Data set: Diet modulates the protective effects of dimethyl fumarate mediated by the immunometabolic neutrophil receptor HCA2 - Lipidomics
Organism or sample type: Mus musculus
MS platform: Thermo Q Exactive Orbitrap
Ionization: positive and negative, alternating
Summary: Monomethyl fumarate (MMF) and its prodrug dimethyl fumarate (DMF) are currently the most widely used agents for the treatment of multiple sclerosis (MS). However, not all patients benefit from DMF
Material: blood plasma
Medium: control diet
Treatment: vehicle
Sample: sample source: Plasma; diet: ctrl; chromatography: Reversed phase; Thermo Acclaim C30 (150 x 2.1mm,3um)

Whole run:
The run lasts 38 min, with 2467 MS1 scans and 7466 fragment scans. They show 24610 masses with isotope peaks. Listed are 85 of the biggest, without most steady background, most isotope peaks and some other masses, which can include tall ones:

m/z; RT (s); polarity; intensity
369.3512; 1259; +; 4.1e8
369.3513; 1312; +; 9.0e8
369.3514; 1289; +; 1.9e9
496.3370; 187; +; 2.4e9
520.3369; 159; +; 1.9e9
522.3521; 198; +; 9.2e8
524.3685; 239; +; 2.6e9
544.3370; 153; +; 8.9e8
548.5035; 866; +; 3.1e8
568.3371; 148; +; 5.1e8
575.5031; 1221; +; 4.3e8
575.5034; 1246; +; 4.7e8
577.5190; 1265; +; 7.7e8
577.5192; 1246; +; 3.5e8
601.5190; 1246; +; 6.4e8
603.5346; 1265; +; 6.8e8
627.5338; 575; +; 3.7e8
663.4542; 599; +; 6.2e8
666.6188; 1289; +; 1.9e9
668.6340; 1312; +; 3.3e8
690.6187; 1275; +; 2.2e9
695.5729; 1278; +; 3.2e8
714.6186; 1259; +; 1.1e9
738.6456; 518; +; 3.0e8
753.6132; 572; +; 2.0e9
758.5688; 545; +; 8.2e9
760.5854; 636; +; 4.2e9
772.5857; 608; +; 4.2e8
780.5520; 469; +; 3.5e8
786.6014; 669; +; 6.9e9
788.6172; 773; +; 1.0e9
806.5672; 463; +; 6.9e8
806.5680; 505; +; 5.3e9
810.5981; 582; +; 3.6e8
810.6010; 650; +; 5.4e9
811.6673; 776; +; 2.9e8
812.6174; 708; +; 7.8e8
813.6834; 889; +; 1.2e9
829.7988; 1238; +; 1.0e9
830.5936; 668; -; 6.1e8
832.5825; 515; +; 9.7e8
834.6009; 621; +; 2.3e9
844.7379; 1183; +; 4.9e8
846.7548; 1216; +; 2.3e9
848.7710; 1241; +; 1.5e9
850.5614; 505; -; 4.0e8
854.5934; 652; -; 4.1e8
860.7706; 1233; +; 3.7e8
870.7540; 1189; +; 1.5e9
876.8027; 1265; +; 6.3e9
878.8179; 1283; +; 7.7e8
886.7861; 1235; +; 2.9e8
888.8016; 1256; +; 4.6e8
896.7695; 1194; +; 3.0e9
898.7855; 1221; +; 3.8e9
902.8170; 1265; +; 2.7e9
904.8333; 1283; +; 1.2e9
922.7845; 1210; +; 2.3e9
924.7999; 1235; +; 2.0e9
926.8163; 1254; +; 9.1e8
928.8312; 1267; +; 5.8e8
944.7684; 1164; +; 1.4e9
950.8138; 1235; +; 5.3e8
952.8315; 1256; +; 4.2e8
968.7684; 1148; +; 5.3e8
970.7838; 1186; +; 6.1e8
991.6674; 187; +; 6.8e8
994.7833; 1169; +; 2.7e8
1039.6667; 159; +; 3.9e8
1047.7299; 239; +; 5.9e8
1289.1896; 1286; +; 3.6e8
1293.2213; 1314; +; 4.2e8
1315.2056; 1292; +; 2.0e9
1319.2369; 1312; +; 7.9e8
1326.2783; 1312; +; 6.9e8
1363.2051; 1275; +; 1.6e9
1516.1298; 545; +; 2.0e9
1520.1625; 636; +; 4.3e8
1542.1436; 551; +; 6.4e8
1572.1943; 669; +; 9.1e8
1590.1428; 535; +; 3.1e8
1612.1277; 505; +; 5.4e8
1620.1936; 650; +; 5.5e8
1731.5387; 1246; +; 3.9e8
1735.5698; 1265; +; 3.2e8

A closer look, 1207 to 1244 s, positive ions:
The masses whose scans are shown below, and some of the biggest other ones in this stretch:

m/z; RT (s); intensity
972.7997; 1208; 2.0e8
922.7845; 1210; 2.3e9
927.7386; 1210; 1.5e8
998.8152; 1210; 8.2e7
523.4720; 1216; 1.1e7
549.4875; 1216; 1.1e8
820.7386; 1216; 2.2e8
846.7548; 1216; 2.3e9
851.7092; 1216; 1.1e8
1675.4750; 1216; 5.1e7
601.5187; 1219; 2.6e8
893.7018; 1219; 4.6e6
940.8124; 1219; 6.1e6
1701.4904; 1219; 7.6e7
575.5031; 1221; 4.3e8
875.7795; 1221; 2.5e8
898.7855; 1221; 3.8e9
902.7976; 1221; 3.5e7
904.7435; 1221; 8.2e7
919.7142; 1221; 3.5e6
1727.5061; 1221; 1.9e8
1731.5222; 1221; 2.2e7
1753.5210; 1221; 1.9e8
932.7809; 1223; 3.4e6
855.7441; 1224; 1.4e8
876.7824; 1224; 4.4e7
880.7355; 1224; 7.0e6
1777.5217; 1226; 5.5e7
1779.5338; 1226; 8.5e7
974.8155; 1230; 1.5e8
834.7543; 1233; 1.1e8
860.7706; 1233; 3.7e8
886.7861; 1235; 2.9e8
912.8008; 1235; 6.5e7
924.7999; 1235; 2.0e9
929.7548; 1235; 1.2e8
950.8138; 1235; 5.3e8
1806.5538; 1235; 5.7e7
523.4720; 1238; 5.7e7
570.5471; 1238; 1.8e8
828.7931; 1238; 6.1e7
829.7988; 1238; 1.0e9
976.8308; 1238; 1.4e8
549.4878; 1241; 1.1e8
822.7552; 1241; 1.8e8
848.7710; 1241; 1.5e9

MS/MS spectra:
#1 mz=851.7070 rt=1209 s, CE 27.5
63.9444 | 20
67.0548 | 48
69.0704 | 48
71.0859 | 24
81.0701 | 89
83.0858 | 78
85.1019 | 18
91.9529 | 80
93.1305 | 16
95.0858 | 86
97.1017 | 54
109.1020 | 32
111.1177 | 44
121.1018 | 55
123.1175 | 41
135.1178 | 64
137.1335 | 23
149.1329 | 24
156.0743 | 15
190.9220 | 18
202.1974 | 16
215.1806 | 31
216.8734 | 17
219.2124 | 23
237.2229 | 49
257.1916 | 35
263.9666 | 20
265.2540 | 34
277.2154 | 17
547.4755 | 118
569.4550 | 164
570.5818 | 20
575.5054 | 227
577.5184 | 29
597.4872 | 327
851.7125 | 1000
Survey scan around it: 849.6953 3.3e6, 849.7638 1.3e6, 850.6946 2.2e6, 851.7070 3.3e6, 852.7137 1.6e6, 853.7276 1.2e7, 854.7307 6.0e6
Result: C53H96NaO6+; most likely C53H96O6 as [M+Na]+. No structure assigned. Estimated probability 0.93. Likely class: Glycerolipids.
Fragment ions:
m/z 851.7125 precursor
m/z 265.2540 C18H33O+
m/z 257.1916 C18H25O+
m/z 237.2229 C16H29O+
m/z 219.2124 C16H27+
m/z 215.1806 C16H23+
m/z 149.1329 C11H17+
m/z 137.1335 C10H17+
m/z 135.1178 C10H15+
m/z 123.1175 C9H15+
m/z 121.1018 C9H13+
m/z 111.1177 C8H15+
m/z 109.1020 C8H13+
m/z 97.1017 C7H13+
m/z 95.0858 C7H11+
m/z 85.1019 C6H13+
m/z 83.0858 C6H11+
m/z 81.0701 C6H9+
m/z 71.0859 C5H11+
m/z 69.0704 C5H9+
m/z 67.0548 C5H7+

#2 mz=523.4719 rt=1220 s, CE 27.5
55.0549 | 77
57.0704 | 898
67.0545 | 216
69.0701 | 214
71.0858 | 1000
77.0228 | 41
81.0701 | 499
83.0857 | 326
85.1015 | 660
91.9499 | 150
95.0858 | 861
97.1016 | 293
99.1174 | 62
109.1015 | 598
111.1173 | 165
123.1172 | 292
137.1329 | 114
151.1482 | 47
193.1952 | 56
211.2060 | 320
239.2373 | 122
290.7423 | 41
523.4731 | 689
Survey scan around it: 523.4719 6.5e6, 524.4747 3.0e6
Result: Composition C33H63O4+; not identified further. Estimated probability 1.00. Likely class: Glycerolipids.
Fragment ions:
m/z 523.4731 precursor
m/z 239.2373 C16H31O+
m/z 211.2060 C14H27O+
m/z 193.1952 C14H25+
m/z 151.1482 C11H19+
m/z 137.1329 C10H17+
m/z 123.1172 C9H15+
m/z 111.1173 C8H15+
m/z 109.1015 C8H13+
m/z 99.1174 C7H15+
m/z 97.1016 C7H13+
m/z 95.0858 C7H11+
m/z 85.1015 C6H13+
m/z 83.0857 C6H11+
m/z 81.0701 C6H9+
m/z 77.0228 C2H5O3+
m/z 71.0858 C5H11+
m/z 69.0701 C5H9+
m/z 67.0545 C5H7+
m/z 57.0704 C4H9+
m/z 55.0549 C4H7+

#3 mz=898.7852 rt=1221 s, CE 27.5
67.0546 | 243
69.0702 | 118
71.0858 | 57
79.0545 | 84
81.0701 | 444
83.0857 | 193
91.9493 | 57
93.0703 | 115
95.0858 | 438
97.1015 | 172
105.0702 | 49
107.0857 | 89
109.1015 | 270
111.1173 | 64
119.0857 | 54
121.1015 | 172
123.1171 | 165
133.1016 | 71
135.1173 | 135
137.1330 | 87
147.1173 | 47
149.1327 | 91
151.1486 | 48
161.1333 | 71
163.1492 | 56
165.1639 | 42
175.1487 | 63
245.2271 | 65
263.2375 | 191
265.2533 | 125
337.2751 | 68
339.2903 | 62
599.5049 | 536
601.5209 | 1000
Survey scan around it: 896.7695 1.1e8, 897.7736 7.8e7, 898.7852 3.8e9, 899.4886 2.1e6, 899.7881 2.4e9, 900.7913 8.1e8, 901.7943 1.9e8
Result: Lipid: TG 54:5 (C57H100O6, [M+NH4]+). Only the total of carbons and double bonds is known.
Fragment ions:
m/z 601.5209 C39H69O4+
m/z 599.5049 C39H67O4+
m/z 339.2903 C21H39O3+
m/z 337.2751 C21H37O3+
m/z 265.2533 C18H33O+
m/z 263.2375 C18H31O+
m/z 245.2271 C18H29+
m/z 175.1487 C13H19+
m/z 165.1639 C12H21+
m/z 163.1492 C12H19+
m/z 161.1333 C12H17+
m/z 151.1486 C11H19+
m/z 149.1327 C11H17+
m/z 147.1173 C11H15+
m/z 137.1330 C10H17+
m/z 135.1173 C10H15+
m/z 133.1016 C10H13+
m/z 123.1171 C9H15+
m/z 121.1015 C9H13+
m/z 119.0857 C9H11+
m/z 111.1173 C8H15+
m/z 109.1015 C8H13+
m/z 107.0857 C8H11+
m/z 105.0702 C8H9+
m/z 97.1015 C7H13+
m/z 95.0858 C7H11+
m/z 93.0703 C7H9+
m/z 83.0857 C6H11+
m/z 81.0701 C6H9+
m/z 79.0545 C6H7+
m/z 71.0858 C5H11+
m/z 69.0702 C5H9+
m/z 67.0546 C5H7+

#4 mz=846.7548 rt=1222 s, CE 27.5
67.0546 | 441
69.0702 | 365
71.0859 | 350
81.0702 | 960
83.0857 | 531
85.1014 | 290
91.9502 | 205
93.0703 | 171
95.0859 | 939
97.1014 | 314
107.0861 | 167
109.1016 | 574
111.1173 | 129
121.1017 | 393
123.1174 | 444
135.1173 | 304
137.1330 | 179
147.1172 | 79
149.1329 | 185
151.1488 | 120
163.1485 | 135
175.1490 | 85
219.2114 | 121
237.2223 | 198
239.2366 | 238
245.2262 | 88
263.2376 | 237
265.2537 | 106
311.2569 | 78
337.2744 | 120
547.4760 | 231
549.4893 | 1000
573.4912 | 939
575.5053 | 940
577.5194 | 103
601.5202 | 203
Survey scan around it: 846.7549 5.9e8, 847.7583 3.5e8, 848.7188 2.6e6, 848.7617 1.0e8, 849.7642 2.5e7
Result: This mass peaks at the same time as that of scan 1, and the two masses fit one molecule, C53H96O6, as [M+Na]+ there and [M+NH4]+ here. [M+NH4]+ of TG 50:3, C53H96O6 (rule-based lipid annotation). Only the total of carbons and double bonds is known.
Fragment ions:
m/z 601.5202 C39H69O4+
m/z 577.5194 C37H69O4+
m/z 575.5053 C37H67O4+
m/z 573.4912 C37H65O4+
m/z 549.4893 C35H65O4+
m/z 547.4760 C35H63O4+
m/z 337.2744 C21H37O3+
m/z 311.2569 C19H35O3+
m/z 265.2537 C18H33O+
m/z 263.2376 C18H31O+
m/z 245.2262 C18H29+
m/z 239.2366 C16H31O+
m/z 237.2223 C16H29O+
m/z 219.2114 C16H27+
m/z 175.1490 C13H19+
m/z 163.1485 C12H19+
m/z 151.1488 C11H19+
m/z 149.1329 C11H17+
m/z 147.1172 C11H15+
m/z 137.1330 C10H17+
m/z 135.1173 C10H15+
m/z 123.1174 C9H15+
m/z 121.1017 C9H13+
m/z 111.1173 C8H15+
m/z 109.1016 C8H13+
m/z 107.0861 C8H11+
m/z 97.1014 C7H13+
m/z 95.0859 C7H11+
m/z 93.0703 C7H9+
m/z 85.1014 C6H13+
m/z 83.0857 C6H11+
m/z 81.0702 C6H9+
m/z 71.0859 C5H11+
m/z 69.0702 C5H9+
m/z 67.0546 C5H7+

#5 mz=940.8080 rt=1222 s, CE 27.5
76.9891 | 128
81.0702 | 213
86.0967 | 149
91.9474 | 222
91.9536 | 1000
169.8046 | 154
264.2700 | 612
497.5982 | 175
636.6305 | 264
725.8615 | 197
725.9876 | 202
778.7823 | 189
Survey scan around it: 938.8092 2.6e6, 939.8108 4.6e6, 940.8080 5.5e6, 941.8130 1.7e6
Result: Small ions: 86.0967 C5H12N+, 81.0702 C6H9+.

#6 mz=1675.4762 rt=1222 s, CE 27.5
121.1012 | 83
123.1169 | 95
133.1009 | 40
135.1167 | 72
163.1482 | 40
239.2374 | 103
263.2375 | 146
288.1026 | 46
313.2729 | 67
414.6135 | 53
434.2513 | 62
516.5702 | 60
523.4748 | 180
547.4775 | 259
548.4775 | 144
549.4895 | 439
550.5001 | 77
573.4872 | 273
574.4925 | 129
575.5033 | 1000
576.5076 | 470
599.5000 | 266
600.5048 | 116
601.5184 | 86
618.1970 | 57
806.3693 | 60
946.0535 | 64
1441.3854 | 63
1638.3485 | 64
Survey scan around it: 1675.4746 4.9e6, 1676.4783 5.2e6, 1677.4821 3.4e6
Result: Comes out with scan 4, and together they fit one molecule, C53H96O6, as [M+NH4]+ there and [2M+NH4]+ here. So this ion is probably C106H196NO12+.

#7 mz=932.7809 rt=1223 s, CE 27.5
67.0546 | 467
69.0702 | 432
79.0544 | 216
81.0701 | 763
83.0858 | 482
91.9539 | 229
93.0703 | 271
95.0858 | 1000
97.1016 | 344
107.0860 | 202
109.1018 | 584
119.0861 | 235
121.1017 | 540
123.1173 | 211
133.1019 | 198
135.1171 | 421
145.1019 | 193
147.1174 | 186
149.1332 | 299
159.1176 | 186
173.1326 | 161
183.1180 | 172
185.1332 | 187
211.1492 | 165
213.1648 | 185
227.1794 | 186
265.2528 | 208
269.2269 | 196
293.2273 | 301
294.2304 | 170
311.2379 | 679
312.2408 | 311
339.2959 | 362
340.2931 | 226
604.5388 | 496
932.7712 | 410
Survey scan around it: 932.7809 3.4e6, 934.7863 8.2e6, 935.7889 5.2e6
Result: Small ions: 159.1176 C12H15+, 149.1332 C11H17+, 147.1174 C11H15+, 145.1019 C11H13+, 135.1171 C10H15+, 133.1019 C10H13+, 123.1173 C9H15+, 121.1017 C9H13+, 119.0861 C9H11+, 109.1018 C8H13+, 107.0860 C8H11+, 97.1016 C7H13+, 95.0858 C7H11+, 93.0703 C7H9+, 83.0858 C6H11+, 81.0701 C6H9+, 79.0544 C6H7+, 69.0702 C5H9+, 67.0546 C5H7+.

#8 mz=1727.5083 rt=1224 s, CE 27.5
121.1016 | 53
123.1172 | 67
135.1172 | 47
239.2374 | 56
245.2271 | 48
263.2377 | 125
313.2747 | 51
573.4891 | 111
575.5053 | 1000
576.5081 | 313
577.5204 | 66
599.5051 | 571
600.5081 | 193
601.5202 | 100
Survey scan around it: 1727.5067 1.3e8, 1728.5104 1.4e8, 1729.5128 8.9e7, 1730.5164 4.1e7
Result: Ion formula probably C110H200NO12+. This ion alone may not settle the call. Some main peaks are unassigned, so the spectrum may be mixed.

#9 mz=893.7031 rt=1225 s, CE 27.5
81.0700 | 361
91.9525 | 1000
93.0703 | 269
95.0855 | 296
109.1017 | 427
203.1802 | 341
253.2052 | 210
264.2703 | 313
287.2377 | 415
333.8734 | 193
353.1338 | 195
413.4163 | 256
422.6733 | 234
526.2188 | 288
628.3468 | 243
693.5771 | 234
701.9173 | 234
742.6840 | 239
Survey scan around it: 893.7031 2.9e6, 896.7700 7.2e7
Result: Small ions: 109.1017 C8H13+, 95.0855 C7H11+, 93.0703 C7H9+, 81.0700 C6H9+.

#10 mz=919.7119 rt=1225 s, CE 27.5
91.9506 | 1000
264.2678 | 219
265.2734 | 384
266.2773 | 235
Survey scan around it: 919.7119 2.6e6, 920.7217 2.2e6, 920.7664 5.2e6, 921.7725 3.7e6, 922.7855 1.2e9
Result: Comes out with scan 3, and the two masses fit one molecule, C57H100O6, as [M+NH4]+ there and [M+K]+ here. So this ion is probably C57H100KO6+.

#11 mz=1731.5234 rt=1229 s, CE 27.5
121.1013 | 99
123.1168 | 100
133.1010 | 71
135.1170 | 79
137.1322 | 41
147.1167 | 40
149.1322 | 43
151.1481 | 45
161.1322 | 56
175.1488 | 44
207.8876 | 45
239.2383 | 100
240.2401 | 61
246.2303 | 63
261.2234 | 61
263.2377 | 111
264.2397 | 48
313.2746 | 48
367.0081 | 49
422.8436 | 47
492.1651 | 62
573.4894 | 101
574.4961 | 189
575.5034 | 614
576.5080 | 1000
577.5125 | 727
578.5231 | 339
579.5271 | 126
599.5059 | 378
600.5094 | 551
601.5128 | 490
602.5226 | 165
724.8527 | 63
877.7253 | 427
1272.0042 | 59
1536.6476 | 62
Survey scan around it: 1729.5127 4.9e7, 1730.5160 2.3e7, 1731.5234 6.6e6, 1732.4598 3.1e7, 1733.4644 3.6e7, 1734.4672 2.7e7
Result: Ion formula probably C110H204NO12+. This ion alone may not settle the call. Some main peaks are unassigned, so the spectrum may be mixed.

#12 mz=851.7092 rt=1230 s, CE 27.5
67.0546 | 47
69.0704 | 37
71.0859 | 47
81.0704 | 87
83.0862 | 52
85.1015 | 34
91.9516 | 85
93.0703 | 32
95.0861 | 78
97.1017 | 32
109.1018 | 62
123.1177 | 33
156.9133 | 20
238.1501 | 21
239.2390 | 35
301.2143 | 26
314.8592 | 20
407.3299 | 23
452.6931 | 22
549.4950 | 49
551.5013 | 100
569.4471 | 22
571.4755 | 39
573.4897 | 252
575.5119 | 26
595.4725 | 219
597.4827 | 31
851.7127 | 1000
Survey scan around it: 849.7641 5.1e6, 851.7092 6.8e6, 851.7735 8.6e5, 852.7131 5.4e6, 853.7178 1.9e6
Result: Comes out with scan 4, and together they fit one molecule, C53H96O6, as [M+NH4]+ there and [M+Na]+ here. The ion is then C53H96NaO6+.
Fragment ions:
m/z 851.7127 precursor
m/z 595.4725 C37H64NaO4+
m/z 301.2143 C18H30NaO2+
m/z 239.2390 C16H31O+
m/z 123.1177 C9H15+
m/z 109.1018 C8H13+
m/z 97.1017 C7H13+
m/z 95.0861 C7H11+
m/z 93.0703 C7H9+
m/z 85.1015 C6H13+
m/z 83.0862 C6H11+
m/z 81.0704 C6H9+
m/z 71.0859 C5H11+
m/z 69.0704 C5H9+
m/z 67.0546 C5H7+

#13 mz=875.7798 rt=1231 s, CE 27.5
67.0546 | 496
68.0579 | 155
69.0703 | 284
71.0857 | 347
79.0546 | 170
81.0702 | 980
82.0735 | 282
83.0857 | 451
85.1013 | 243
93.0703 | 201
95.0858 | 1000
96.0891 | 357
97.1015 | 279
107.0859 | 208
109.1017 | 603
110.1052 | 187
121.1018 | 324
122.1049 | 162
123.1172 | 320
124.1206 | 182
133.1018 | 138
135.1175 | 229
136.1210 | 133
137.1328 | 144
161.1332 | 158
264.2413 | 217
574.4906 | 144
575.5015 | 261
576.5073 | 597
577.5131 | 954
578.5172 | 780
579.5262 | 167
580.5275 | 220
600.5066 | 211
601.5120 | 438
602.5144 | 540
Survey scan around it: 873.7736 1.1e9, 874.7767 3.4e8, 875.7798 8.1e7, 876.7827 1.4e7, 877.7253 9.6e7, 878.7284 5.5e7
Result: Ion formula probably C54H103N2O6+. This ion alone may not settle the call. Estimated probability 0.90.
Fragment ions:
m/z 602.5144 C38H68NO4+
m/z 601.5120 C38H67NO4+•
m/z 580.5275 C36H70NO4+
m/z 578.5172 C36H68NO4+
m/z 577.5131 C32H69N2O6+
m/z 161.1332 C12H17+
m/z 137.1328 C10H17+
m/z 135.1175 C10H15+
m/z 133.1018 C10H13+
m/z 123.1172 C9H15+
m/z 121.1018 C9H13+
m/z 109.1017 C8H13+
m/z 107.0859 C8H11+
m/z 97.1015 C7H13+
m/z 95.0858 C7H11+
m/z 93.0703 C7H9+
m/z 85.1013 C6H13+
m/z 83.0857 C6H11+
m/z 81.0702 C6H9+
m/z 79.0546 C6H7+
m/z 71.0857 C5H11+
m/z 69.0703 C5H9+
m/z 67.0546 C5H7+

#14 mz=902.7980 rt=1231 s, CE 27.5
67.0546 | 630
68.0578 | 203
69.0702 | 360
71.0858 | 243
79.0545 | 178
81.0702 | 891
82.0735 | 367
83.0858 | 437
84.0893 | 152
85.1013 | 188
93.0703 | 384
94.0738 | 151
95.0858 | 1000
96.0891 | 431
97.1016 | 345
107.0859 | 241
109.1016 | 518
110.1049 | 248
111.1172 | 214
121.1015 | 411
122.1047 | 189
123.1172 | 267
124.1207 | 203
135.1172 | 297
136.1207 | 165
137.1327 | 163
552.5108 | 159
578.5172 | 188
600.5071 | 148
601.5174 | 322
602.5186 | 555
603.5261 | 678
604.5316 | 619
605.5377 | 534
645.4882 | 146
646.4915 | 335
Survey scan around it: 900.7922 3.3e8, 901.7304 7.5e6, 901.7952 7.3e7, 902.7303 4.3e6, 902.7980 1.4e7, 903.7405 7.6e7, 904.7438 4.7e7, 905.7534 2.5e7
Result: Small ions: 137.1327 C10H17+, 135.1172 C10H15+, 123.1172 C9H15+, 121.1015 C9H13+, 111.1172 C8H15+, 109.1016 C8H13+, 107.0859 C8H11+, 97.1016 C7H13+, 95.0858 C7H11+, 93.0703 C7H9+, 85.1013 C6H13+, 83.0858 C6H11+, 81.0702 C6H9+, 79.0545 C6H7+, 71.0858 C5H11+, 69.0702 C5H9+, 67.0546 C5H7+.

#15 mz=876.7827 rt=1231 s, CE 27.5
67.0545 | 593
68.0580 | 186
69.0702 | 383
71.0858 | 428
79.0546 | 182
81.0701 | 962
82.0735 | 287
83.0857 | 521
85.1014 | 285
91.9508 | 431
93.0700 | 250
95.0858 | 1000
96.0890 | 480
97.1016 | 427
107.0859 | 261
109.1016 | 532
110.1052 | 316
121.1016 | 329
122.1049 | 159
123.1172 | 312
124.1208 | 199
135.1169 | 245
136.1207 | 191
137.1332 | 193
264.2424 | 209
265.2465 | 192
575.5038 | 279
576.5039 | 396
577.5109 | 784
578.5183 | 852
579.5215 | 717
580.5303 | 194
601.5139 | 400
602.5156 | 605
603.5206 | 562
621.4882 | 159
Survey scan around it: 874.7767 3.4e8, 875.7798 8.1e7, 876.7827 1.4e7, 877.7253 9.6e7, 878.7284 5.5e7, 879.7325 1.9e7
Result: Small ions: 137.1332 C10H17+, 135.1169 C10H15+, 123.1172 C9H15+, 121.1016 C9H13+, 109.1016 C8H13+, 107.0859 C8H11+, 97.1016 C7H13+, 95.0858 C7H11+, 93.0700 C7H9+, 85.1014 C6H13+, 83.0857 C6H11+, 81.0701 C6H9+, 79.0546 C6H7+, 71.0858 C5H11+, 69.0702 C5H9+, 67.0545 C5H7+.

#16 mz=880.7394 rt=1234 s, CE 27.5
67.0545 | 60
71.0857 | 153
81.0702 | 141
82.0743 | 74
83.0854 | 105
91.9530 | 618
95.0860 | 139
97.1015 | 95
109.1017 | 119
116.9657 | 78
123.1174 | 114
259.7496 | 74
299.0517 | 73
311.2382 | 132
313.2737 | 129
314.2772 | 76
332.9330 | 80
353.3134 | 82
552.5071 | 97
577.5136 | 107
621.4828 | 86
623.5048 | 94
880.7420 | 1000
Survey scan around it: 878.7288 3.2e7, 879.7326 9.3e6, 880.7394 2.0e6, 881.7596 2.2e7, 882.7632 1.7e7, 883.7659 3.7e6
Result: Ion formula probably C54H99NNaO6+. This ion alone may not settle the call.

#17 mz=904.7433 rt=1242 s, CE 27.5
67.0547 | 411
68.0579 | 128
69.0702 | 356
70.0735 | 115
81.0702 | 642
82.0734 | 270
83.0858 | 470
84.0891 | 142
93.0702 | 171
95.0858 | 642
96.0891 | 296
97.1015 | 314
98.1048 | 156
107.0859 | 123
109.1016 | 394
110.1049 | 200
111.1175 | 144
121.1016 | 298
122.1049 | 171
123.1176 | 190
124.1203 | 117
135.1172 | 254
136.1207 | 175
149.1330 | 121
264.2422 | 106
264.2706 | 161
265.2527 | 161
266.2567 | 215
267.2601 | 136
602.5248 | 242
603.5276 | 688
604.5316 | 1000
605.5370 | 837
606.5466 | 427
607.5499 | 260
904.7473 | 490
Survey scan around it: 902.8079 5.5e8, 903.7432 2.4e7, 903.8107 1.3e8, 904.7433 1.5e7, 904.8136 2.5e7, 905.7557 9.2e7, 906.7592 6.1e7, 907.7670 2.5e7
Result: Composition C57H100NaO6+; not identified further. Estimated probability 0.96. Likely class: Glycerolipids. The selected precursor is its M+1 isotope peak. The spectrum may be mixed.

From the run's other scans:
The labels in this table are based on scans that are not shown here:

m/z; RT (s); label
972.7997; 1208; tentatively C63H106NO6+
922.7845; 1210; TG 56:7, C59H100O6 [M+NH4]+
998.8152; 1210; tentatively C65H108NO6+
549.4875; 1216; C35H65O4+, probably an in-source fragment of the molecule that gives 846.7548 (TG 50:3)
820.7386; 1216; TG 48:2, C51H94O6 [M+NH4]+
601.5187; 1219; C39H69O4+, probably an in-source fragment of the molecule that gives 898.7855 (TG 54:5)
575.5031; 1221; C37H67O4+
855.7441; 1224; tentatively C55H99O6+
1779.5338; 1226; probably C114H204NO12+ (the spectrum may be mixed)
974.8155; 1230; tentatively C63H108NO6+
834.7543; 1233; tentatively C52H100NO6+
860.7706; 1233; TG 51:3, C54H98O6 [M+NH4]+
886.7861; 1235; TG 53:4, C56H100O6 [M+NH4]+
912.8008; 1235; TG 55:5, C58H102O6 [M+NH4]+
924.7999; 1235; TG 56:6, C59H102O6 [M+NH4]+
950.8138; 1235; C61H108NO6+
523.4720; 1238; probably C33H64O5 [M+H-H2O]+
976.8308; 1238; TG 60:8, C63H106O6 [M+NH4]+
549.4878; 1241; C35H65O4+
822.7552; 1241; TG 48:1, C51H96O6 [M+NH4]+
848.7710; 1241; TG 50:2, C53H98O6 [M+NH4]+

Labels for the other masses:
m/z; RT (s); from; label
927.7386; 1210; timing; probably [M+Na]+ of the molecule that gives 922.7845 (TG 56:7)
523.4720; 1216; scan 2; C33H63O4+
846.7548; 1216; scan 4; TG 50:3, C53H96O6 [M+NH4]+
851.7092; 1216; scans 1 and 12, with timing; probably [M+Na]+ of the molecule that gives 846.7548 (TG 50:3)
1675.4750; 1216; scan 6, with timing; probably [2M+NH4]+ of the molecule that gives 846.7548 (TG 50:3)
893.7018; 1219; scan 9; not assigned
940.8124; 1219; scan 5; not assigned
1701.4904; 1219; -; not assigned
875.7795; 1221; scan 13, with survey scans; probably an isotope peak of 872.7709, and not the ion that its scan alone suggests
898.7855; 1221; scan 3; TG 54:5, C57H100O6 [M+NH4]+
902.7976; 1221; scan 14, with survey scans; probably an isotope peak of 898.7855
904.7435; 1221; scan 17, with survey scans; probably an isotope peak of 903.7402
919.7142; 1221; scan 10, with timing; probably [M+K]+ of the molecule that gives 898.7855 (TG 54:5)
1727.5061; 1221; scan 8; tentatively C110H200NO12+ (the spectrum may be mixed)
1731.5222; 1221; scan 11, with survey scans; probably an isotope peak of 1727.5061, and not the ion that its scan alone suggests
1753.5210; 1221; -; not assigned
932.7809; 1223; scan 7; not assigned
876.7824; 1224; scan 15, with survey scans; probably an isotope peak of 872.7709
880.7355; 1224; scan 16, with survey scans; probably an isotope peak of 877.7250, and not the ion that its scan alone suggests
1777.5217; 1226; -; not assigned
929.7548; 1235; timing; probably [M+Na]+ of the molecule that gives 924.7999 (TG 56:6)
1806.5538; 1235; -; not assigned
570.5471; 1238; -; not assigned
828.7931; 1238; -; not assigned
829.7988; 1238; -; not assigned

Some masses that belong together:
- At 1210 s, 2 masses probably come from one molecule, TG 56:7 (C59H100O6): 922.7845 [M+NH4]+ and 927.7386 [M+Na]+.
- At 1216 s, 4 masses probably come from one molecule, TG 50:3 (C53H96O6): 846.7548 [M+NH4]+, 851.7092 [M+Na]+, 1675.4750 [2M+NH4]+ and 549.4875 fragment.
- At 1221 s, 3 masses probably come from one molecule, TG 54:5 (C57H100O6): 898.7855 [M+NH4]+, 919.7142 [M+K]+ and 601.5187 fragment.
- At 1235 s, 2 masses probably come from one molecule, TG 56:6 (C59H102O6): 924.7999 [M+NH4]+ and 929.7548 [M+Na]+.